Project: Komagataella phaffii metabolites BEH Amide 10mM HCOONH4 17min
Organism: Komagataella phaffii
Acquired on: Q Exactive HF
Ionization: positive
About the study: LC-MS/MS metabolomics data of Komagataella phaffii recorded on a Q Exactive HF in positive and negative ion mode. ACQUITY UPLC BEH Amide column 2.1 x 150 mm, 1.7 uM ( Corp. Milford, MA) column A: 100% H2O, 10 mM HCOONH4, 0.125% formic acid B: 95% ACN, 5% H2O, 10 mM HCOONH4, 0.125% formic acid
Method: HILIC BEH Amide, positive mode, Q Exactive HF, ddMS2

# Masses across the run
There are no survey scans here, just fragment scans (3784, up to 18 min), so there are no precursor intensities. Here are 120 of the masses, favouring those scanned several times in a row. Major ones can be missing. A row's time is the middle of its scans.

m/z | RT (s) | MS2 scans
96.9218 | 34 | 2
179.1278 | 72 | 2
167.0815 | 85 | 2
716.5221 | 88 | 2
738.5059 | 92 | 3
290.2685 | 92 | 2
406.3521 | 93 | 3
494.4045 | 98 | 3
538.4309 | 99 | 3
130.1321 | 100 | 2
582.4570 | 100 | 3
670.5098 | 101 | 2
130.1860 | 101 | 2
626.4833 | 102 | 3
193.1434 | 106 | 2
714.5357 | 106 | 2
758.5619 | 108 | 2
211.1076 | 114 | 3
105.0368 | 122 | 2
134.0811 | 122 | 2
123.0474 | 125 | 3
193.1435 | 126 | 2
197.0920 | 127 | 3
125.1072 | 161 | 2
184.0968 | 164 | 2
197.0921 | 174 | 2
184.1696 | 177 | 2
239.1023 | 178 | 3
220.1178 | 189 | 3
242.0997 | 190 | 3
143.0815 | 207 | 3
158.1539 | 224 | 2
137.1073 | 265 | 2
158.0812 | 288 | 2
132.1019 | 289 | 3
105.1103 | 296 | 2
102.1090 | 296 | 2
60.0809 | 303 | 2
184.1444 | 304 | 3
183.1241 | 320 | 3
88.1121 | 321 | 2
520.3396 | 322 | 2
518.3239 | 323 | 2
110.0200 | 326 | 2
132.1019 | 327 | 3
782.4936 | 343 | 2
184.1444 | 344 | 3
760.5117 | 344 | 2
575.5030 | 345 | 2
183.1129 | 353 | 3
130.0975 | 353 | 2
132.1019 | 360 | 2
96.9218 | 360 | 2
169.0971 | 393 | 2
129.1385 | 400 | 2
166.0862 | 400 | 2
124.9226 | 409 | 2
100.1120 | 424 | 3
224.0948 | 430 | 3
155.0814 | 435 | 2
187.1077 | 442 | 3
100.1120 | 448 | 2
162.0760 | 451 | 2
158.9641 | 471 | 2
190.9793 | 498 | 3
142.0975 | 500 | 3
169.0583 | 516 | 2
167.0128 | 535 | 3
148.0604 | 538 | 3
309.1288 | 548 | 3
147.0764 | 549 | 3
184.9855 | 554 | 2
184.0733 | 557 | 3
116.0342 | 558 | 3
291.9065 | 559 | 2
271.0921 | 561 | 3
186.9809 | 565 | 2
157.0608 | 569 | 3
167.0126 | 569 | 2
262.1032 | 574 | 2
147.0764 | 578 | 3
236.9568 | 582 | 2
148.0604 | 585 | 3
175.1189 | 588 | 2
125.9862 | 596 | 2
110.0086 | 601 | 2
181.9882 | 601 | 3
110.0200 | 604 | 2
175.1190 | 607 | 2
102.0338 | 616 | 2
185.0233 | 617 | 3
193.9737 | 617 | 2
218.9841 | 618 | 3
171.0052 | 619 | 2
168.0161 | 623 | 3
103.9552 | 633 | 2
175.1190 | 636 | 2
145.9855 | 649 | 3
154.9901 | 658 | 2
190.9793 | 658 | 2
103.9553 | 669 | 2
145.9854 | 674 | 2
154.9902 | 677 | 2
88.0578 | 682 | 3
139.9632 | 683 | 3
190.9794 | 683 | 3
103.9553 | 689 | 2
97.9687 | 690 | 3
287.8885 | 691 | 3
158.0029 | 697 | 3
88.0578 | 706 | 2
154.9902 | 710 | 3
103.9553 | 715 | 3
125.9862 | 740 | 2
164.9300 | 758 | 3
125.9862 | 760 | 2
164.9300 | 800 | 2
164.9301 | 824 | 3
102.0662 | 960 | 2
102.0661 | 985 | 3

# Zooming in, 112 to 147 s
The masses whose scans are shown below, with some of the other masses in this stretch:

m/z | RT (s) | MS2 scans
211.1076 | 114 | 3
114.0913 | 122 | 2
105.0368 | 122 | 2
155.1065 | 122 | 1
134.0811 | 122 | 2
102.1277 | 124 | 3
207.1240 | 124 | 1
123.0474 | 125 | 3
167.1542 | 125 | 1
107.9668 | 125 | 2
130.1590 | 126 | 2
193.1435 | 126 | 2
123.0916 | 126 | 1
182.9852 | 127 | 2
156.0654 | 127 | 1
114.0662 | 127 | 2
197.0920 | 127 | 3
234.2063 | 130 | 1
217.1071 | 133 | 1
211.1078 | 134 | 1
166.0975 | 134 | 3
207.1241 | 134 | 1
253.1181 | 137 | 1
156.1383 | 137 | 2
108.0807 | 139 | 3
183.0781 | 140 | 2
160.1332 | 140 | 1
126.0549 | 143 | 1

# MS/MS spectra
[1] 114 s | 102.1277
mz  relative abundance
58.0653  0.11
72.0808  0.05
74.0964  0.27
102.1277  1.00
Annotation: C6H16N+; most likely C6H15N as [M+H]+. No structure assigned. (p = 0.92). Likely class: Organonitrogen compounds.
Annotated peaks:
58.0653: C3H8N+ (loss of C3H8)
72.0808: C4H10N+ (loss of C2H6)
74.0964: C4H12N+ (loss of C2H4)
102.1277: precursor
Ranked candidates for C6H15N [M+H]+:
45% Triethylamine, CCN(CC)CC
55% not listed

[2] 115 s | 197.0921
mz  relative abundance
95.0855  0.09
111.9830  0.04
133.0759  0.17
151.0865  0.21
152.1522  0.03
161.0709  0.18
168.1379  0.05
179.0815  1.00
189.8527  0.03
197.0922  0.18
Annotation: Composition C9H13N2O3+; not identified further. (p = 1.00).
Annotated peaks:
95.0855: C7H11+
133.0759: C8H9N2+ (loss of CH2O2 + H2O)
151.0865: C8H11N2O+ (loss of CH2O2)
161.0709: C9H9N2O+ (loss of 2 H2O)
179.0815: C9H11N2O2+ (loss of H2O)
197.0922: precursor

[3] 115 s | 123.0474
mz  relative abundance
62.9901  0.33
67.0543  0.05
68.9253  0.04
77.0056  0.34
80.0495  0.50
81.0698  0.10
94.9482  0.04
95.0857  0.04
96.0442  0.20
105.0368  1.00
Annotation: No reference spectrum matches. No confident formula. Neutral losses: H2O to 105.0368, C2H6O to 77.0056.

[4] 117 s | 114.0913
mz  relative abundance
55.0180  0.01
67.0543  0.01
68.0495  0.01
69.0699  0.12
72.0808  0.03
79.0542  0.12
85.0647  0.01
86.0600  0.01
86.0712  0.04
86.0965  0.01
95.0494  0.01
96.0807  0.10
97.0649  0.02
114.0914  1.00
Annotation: Composition C6H12NO+; not identified further. (p = 1.00).
Annotated peaks:
55.0180: C3H3O+ (loss of C3H9N)
67.0543: C5H7+ (loss of CH5NO)
68.0495: C4H6N+ (loss of C2H6O)
69.0699: C5H9+ (loss of CH3NO)
72.0808: C4H10N+ (loss of C2H2O)
79.0542: C6H7+ (loss of H2O + NH3)
85.0647: C5H9O+ (loss of CH3N)
86.0600: C4H8NO+ (loss of C2H4)
86.0965: C5H12N+ (loss of CO)
96.0807: C6H10N+ (loss of H2O)
97.0649: C6H9O+ (loss of NH3)
114.0914: precursor

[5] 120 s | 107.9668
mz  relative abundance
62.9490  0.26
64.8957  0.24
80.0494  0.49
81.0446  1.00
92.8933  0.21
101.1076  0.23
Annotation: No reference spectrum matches. No confident formula.

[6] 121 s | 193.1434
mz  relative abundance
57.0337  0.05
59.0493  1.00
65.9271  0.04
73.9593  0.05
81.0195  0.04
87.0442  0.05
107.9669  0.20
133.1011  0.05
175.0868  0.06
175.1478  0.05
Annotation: C9H21O4+; most likely C9H20O4 as [M+H]+. No structure assigned. A better scan would help confirm this. (p = 0.74).
Annotated peaks:
57.0337: C3H5O+
59.0493: C3H7O+
87.0442: C4H7O2+
Ranked candidates for C9H20O4 [M+H]+:
12% 2-[2-(2-hydroxypropoxy)propoxy]propan-1-ol, CC(O)COC(C)COC(C)CO
88% not listed

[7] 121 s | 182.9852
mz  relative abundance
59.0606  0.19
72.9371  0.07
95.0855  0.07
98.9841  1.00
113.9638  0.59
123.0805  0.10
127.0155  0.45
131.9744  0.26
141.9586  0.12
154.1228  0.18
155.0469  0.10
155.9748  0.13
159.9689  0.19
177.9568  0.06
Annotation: Likely inorganic or metal-containing ion. (p = 0.80)

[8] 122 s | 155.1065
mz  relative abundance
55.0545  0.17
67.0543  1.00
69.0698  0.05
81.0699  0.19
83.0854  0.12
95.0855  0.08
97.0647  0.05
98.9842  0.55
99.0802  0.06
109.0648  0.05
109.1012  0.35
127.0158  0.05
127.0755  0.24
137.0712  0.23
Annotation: C9H15O2+; most likely C9H14O2 as [M+H]+. No structure assigned. (p = 0.93).
Annotated peaks:
55.0545: C4H7+
67.0543: C5H7+ (loss of C4H8O2)
69.0698: C5H9+ (loss of C4H6O2)
81.0699: C6H9+ (loss of C3H6O2)
83.0854: C6H11+ (loss of C3H4O2)
95.0855: C7H11+ (loss of C2H4O2)
97.0647: C6H9O+ (loss of C3H6O)
99.0802: C6H11O+ (loss of C3H4O)
109.0648: C7H9O+ (loss of C2H6O)
109.1012: C8H13+ (loss of CH2O2)
127.0755: C7H11O2+ (loss of C2H4)

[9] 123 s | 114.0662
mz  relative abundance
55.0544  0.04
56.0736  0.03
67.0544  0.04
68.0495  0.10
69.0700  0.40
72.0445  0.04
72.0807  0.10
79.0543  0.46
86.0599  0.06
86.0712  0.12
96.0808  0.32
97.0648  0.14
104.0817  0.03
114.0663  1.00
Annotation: Composition C4H8N3O+; not identified further. A better scan would help confirm this.

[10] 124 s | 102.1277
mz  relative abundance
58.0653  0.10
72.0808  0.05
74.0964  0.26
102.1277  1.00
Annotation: C6H16N+; most likely C6H15N as [M+H]+. No structure assigned. (p = 0.92). Likely class: Organonitrogen compounds.
Annotated peaks:
58.0653: C3H8N+ (loss of C3H8)
72.0808: C4H10N+ (loss of C2H6)
74.0964: C4H12N+ (loss of C2H4)
102.1277: precursor
Ranked candidates for C6H15N [M+H]+:
45% Triethylamine, CCN(CC)CC
55% not listed

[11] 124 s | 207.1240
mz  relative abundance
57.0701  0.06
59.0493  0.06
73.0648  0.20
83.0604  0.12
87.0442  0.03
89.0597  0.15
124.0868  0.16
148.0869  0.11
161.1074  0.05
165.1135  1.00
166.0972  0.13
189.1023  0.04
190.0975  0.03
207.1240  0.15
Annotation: Composition C10H15N4O+; not identified further. (p = 0.99).
Annotated peaks:
57.0701: C4H9+
59.0493: C3H7O+
73.0648: C4H9O+
83.0604: C4H7N2+
124.0868: C6H10N3+ (loss of C4H5NO)
148.0869: C8H10N3+ (loss of C2H5NO)
165.1135: C8H13N4+ (loss of C2H2O)
166.0972: C8H12N3O+ (loss of C2H3N)
207.1240: precursor

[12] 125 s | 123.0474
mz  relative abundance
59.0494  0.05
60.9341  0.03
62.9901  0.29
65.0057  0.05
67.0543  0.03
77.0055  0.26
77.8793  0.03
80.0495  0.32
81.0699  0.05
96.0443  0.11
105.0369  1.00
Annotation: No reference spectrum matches. No confident formula. Neutral losses: H2O to 105.0369, C2H6O to 77.0055. Fragments with one fitting formula: 59.0494 C3H7O+.

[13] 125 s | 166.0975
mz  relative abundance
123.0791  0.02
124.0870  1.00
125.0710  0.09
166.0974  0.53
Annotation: C8H12N3O+; most likely C8H11N3O as [M+H]+. No structure assigned. (p = 0.85).
Annotated peaks:
124.0870: C6H10N3+ (loss of C2H2O)
125.0710: C6H9N2O+ (loss of C2H3N)
166.0974: precursor

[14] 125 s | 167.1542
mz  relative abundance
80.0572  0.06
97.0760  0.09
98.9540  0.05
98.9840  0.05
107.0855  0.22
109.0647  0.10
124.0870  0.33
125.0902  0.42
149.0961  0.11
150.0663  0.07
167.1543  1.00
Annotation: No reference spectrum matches. No confident formula. Fragments with one fitting formula: 107.0855 C8H11+, 97.0760 C5H9N2+.

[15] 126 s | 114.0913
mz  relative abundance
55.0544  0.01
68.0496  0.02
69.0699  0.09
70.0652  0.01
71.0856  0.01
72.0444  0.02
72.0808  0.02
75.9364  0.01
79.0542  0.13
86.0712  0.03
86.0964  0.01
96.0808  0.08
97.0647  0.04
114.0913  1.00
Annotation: Composition C6H12NO+; not identified further. (p = 1.00).
Annotated peaks:
55.0544: C4H7+ (loss of C2H5NO)
68.0496: C4H6N+ (loss of C2H6O)
69.0699: C5H9+ (loss of CH3NO)
70.0652: C4H8N+ (loss of C2H4O)
71.0856: C5H11+ (loss of HNCO)
72.0444: C3H6NO+ (loss of C3H6)
72.0808: C4H10N+ (loss of C2H2O)
79.0542: C6H7+ (loss of H2O + NH3)
86.0964: C5H12N+ (loss of CO)
96.0808: C6H10N+ (loss of H2O)
97.0647: C6H9O+ (loss of NH3)
114.0913: precursor

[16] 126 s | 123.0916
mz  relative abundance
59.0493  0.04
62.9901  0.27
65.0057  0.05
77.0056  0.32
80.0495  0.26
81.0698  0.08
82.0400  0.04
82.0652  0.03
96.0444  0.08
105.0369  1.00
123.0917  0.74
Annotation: C7H11N2+; most likely C7H10N2 as [M+H]+. No structure assigned.

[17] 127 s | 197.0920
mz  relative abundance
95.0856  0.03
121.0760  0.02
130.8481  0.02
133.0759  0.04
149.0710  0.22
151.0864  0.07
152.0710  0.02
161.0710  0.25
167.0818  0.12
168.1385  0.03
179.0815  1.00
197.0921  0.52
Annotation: Composition C9H13N2O3+; not identified further. (p = 0.98).
Annotated peaks:
133.0759: C8H9N2+ (loss of CH2O2 + H2O)
149.0710: C8H9N2O+ (loss of CH4O2)
151.0864: C8H11N2O+ (loss of CH2O2)
161.0710: C9H9N2O+ (loss of 2 H2O)
167.0818: C8H11N2O2+ (loss of CH2O)
179.0815: C9H11N2O2+ (loss of H2O)
197.0921: precursor

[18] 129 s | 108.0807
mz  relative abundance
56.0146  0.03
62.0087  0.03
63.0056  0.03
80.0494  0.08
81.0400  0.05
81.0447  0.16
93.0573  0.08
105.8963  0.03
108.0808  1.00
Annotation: Composition C7H10N+; not identified further. A better scan would help confirm this.

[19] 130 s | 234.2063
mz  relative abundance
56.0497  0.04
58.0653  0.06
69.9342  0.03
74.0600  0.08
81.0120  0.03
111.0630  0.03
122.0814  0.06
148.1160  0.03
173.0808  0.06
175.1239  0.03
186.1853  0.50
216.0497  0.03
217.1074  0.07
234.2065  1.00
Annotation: Composition C12H28NO3+; not identified further. (p = 0.97).
Annotated peaks:
56.0497: C3H6N+
58.0653: C3H8N+
74.0600: C3H8NO+
122.0814: C4H12NO3+
186.1853: C11H24NO+ (loss of CH4O2)
234.2065: precursor

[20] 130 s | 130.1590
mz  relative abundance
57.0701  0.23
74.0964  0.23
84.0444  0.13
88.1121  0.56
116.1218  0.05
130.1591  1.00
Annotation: Composition C8H20N+; not identified further. (p = 1.00). Likely class: Organonitrogen compounds.
Annotated peaks:
57.0701: C4H9+ (loss of C4H11N)
74.0964: C4H12N+ (loss of C4H8)
88.1121: C5H14N+ (loss of C3H6)
130.1591: precursor

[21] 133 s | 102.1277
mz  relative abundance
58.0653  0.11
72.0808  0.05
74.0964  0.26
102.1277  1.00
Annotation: C6H16N+; most likely C6H15N as [M+H]+. No structure assigned. (p = 0.92). Likely class: Organonitrogen compounds.
Annotated peaks:
58.0653: C3H8N+ (loss of C3H8)
72.0808: C4H10N+ (loss of C2H6)
74.0964: C4H12N+ (loss of C2H4)
102.1277: precursor
Ranked candidates for C6H15N [M+H]+:
45% Triethylamine, CCN(CC)CC
55% not listed

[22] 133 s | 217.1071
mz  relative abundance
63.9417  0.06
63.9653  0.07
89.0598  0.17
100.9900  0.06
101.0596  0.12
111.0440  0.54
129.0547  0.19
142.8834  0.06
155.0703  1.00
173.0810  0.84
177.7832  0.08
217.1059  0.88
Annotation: [M+H]+ of C10H16O5; a weak lead is Lactone G (AA-DEG), O=C1CCCCC(=O)OCCOCCO1 or something close to it. (p = 0.60).
Annotated peaks:
89.0598: C4H9O2+
101.0596: C5H9O2+
111.0440: C6H7O2+
129.0547: C6H9O3+ (loss of C4H8O2)
155.0703: C8H11O3+ (loss of C2H6O2)
173.0810: C8H13O4+ (loss of C2H4O)
217.1059: precursor
Ranked candidates for C10H16O5 [M+H]+:
30% Lactone G (AA-DEG), O=C1CCCCC(=O)OCCOCCO1
70% not listed

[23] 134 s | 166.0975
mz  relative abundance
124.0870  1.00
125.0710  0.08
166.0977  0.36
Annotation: C8H12N3O+; most likely C8H11N3O as [M+H]+. No structure assigned. (p = 0.99). Likely class: Organonitrogen compounds.
Annotated peaks:
124.0870: C6H10N3+ (loss of C2H2O)
125.0710: C6H9N2O+ (loss of C2H3N)
166.0977: precursor
Ranked candidates for C8H11N3O [M+H]+:
8% N-(2,5-dimethylpyrimidin-4-yl)acetamide, CC(=O)Nc1nc(C)ncc1C (in silico)
6% N-(2,6-dimethylpyrimidin-4-yl)acetamide, CC(=O)Nc1cc(C)nc(C)n1 (in silico)
6% N-(4,6-dimethylpyrimidin-2-yl)acetamide, CC(=O)Nc1nc(C)cc(C)n1
80% not listed

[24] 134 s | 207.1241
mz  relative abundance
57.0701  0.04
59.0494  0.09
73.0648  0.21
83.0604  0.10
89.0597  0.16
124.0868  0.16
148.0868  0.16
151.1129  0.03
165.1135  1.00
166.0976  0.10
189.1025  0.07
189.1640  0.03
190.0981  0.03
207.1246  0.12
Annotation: Composition C10H15N4O+; not identified further. (p = 0.99).
Annotated peaks:
59.0494: C3H7O+
73.0648: C4H9O+
83.0604: C4H7N2+
124.0868: C6H10N3+ (loss of C4H5NO)
148.0868: C8H10N3+ (loss of C2H5NO)
165.1135: C8H13N4+ (loss of C2H2O)
166.0976: C8H12N3O+ (loss of C2H3N)
207.1246: precursor

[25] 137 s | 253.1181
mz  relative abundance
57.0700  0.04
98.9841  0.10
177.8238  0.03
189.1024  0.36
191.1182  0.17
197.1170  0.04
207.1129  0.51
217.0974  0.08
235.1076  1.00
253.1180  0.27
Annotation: C12H17N2O4+; most likely C12H16N2O4 as [M+H]+. No structure assigned. (p = 0.92).
Annotated peaks:
189.1024: C11H13N2O+ (loss of CH2O2 + H2O)
191.1182: C11H15N2O+ (loss of CH2O3)
197.1170: C11H17O3+ (loss of CN2O)
207.1129: C11H15N2O2+ (loss of CH2O2)
217.0974: C12H13N2O2+ (loss of 2 H2O)
235.1076: C12H15N2O3+ (loss of H2O)
253.1180: precursor
Ranked candidates for C12H16N2O4 [M+H]+:
13% 3-ethyl-2,5-pyrazinedipropanoic acid, CCc1nc(CCC(=O)O)cnc1CCC(=O)O
3% O=C(O)C1=C(C2NCCCC2C(=O)O)NCC=C1
84% not listed

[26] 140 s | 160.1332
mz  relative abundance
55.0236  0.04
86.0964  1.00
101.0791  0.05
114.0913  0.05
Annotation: Composition C8H18NO2+; not identified further. (p = 0.99). Likely class: Carboxylic acids and derivatives.
Annotated peaks:
86.0964: C5H12N+ (loss of C3H6O2)
114.0913: C6H12NO+ (loss of C2H6O)

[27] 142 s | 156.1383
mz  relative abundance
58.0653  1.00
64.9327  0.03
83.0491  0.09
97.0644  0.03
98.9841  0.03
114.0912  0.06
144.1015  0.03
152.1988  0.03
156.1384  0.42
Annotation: Likely Triacetonamine, CC1(C)CC(=O)CC(C)(C)N1 (C9H17NO, [M+H]+). (p = 0.77).
Annotated peaks:
58.0653: C3H8N+ (loss of C6H10O)
83.0491: C5H7O+ (loss of C4H11N)
114.0912: C6H12NO+ (loss of C3H6)
156.1384: precursor
Ranked candidates for C9H17NO [M+H]+:
77% Triacetonamine, CC1(C)CC(=O)CC(C)(C)N1
23% not listed

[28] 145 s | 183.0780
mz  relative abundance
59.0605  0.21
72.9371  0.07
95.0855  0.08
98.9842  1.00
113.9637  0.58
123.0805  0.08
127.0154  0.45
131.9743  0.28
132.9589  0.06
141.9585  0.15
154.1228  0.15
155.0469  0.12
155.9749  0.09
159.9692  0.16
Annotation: Composition C11H12NaO+; not identified further. Another ion of the same compound would help confirm this. (p = 0.98).
Annotated peaks:
95.0855: C7H11+ (loss of C4HNaO)
123.0805: C8H11O+ (loss of C3HNa)
127.0154: C7H4NaO+ (loss of C4H8)
155.0469: C9H8NaO+ (loss of C2H4)

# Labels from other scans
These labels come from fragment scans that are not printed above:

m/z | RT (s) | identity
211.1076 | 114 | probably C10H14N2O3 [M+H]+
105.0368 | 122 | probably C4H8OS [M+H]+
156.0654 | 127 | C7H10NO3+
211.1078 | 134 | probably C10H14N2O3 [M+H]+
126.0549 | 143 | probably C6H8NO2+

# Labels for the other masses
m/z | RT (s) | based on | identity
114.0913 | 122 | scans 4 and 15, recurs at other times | C6H12NO+ (perhaps background, or a peak's tail)
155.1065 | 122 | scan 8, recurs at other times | probably C9H14O2 [M+H]+ (perhaps background, or a peak's tail)
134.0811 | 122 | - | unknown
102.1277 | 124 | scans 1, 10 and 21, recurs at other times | probably C6H15N [M+H]+ (perhaps background, or a peak's tail)
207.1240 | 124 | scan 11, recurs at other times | C10H15N4O+ (perhaps background, or a peak's tail)
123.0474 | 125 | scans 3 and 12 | unknown
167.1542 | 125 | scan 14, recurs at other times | unknown (perhaps background, or a peak's tail)
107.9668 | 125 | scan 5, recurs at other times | unknown (perhaps background, or a peak's tail)
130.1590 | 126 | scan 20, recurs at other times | C8H20N+ (perhaps background, or a peak's tail)
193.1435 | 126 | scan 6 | probably C9H20O4 [M+H]+
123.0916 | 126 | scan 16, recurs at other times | probably C7H10N2 [M+H]+ (perhaps background, or a peak's tail)
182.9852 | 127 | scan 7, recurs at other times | probably an inorganic or metal-containing ion (perhaps background, or a peak's tail)
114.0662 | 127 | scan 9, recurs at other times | probably C4H8N3O+ (perhaps background, or a peak's tail)
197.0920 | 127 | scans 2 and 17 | C9H13N2O3+
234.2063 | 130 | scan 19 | C12H28NO3+
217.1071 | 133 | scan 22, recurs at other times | tentatively Lactone G (AA-DEG) or an isomer, C10H16O5 [M+H]+, usually a lab contaminant (perhaps background, or a peak's tail)
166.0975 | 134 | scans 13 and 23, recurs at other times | probably C8H11N3O [M+H]+ (perhaps background, or a peak's tail)
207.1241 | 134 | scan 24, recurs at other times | C10H15N4O+ (perhaps background, or a peak's tail)
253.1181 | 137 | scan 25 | probably C12H16N2O4 [M+H]+
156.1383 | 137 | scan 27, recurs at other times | likely Triacetonamine, C9H17NO [M+H]+, usually a lab contaminant (perhaps background, or a peak's tail)
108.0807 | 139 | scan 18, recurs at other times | probably C7H10N+ (perhaps background, or a peak's tail)
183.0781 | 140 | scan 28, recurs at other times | probably C11H12NaO+ (perhaps background, or a peak's tail)
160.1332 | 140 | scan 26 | C8H18NO2+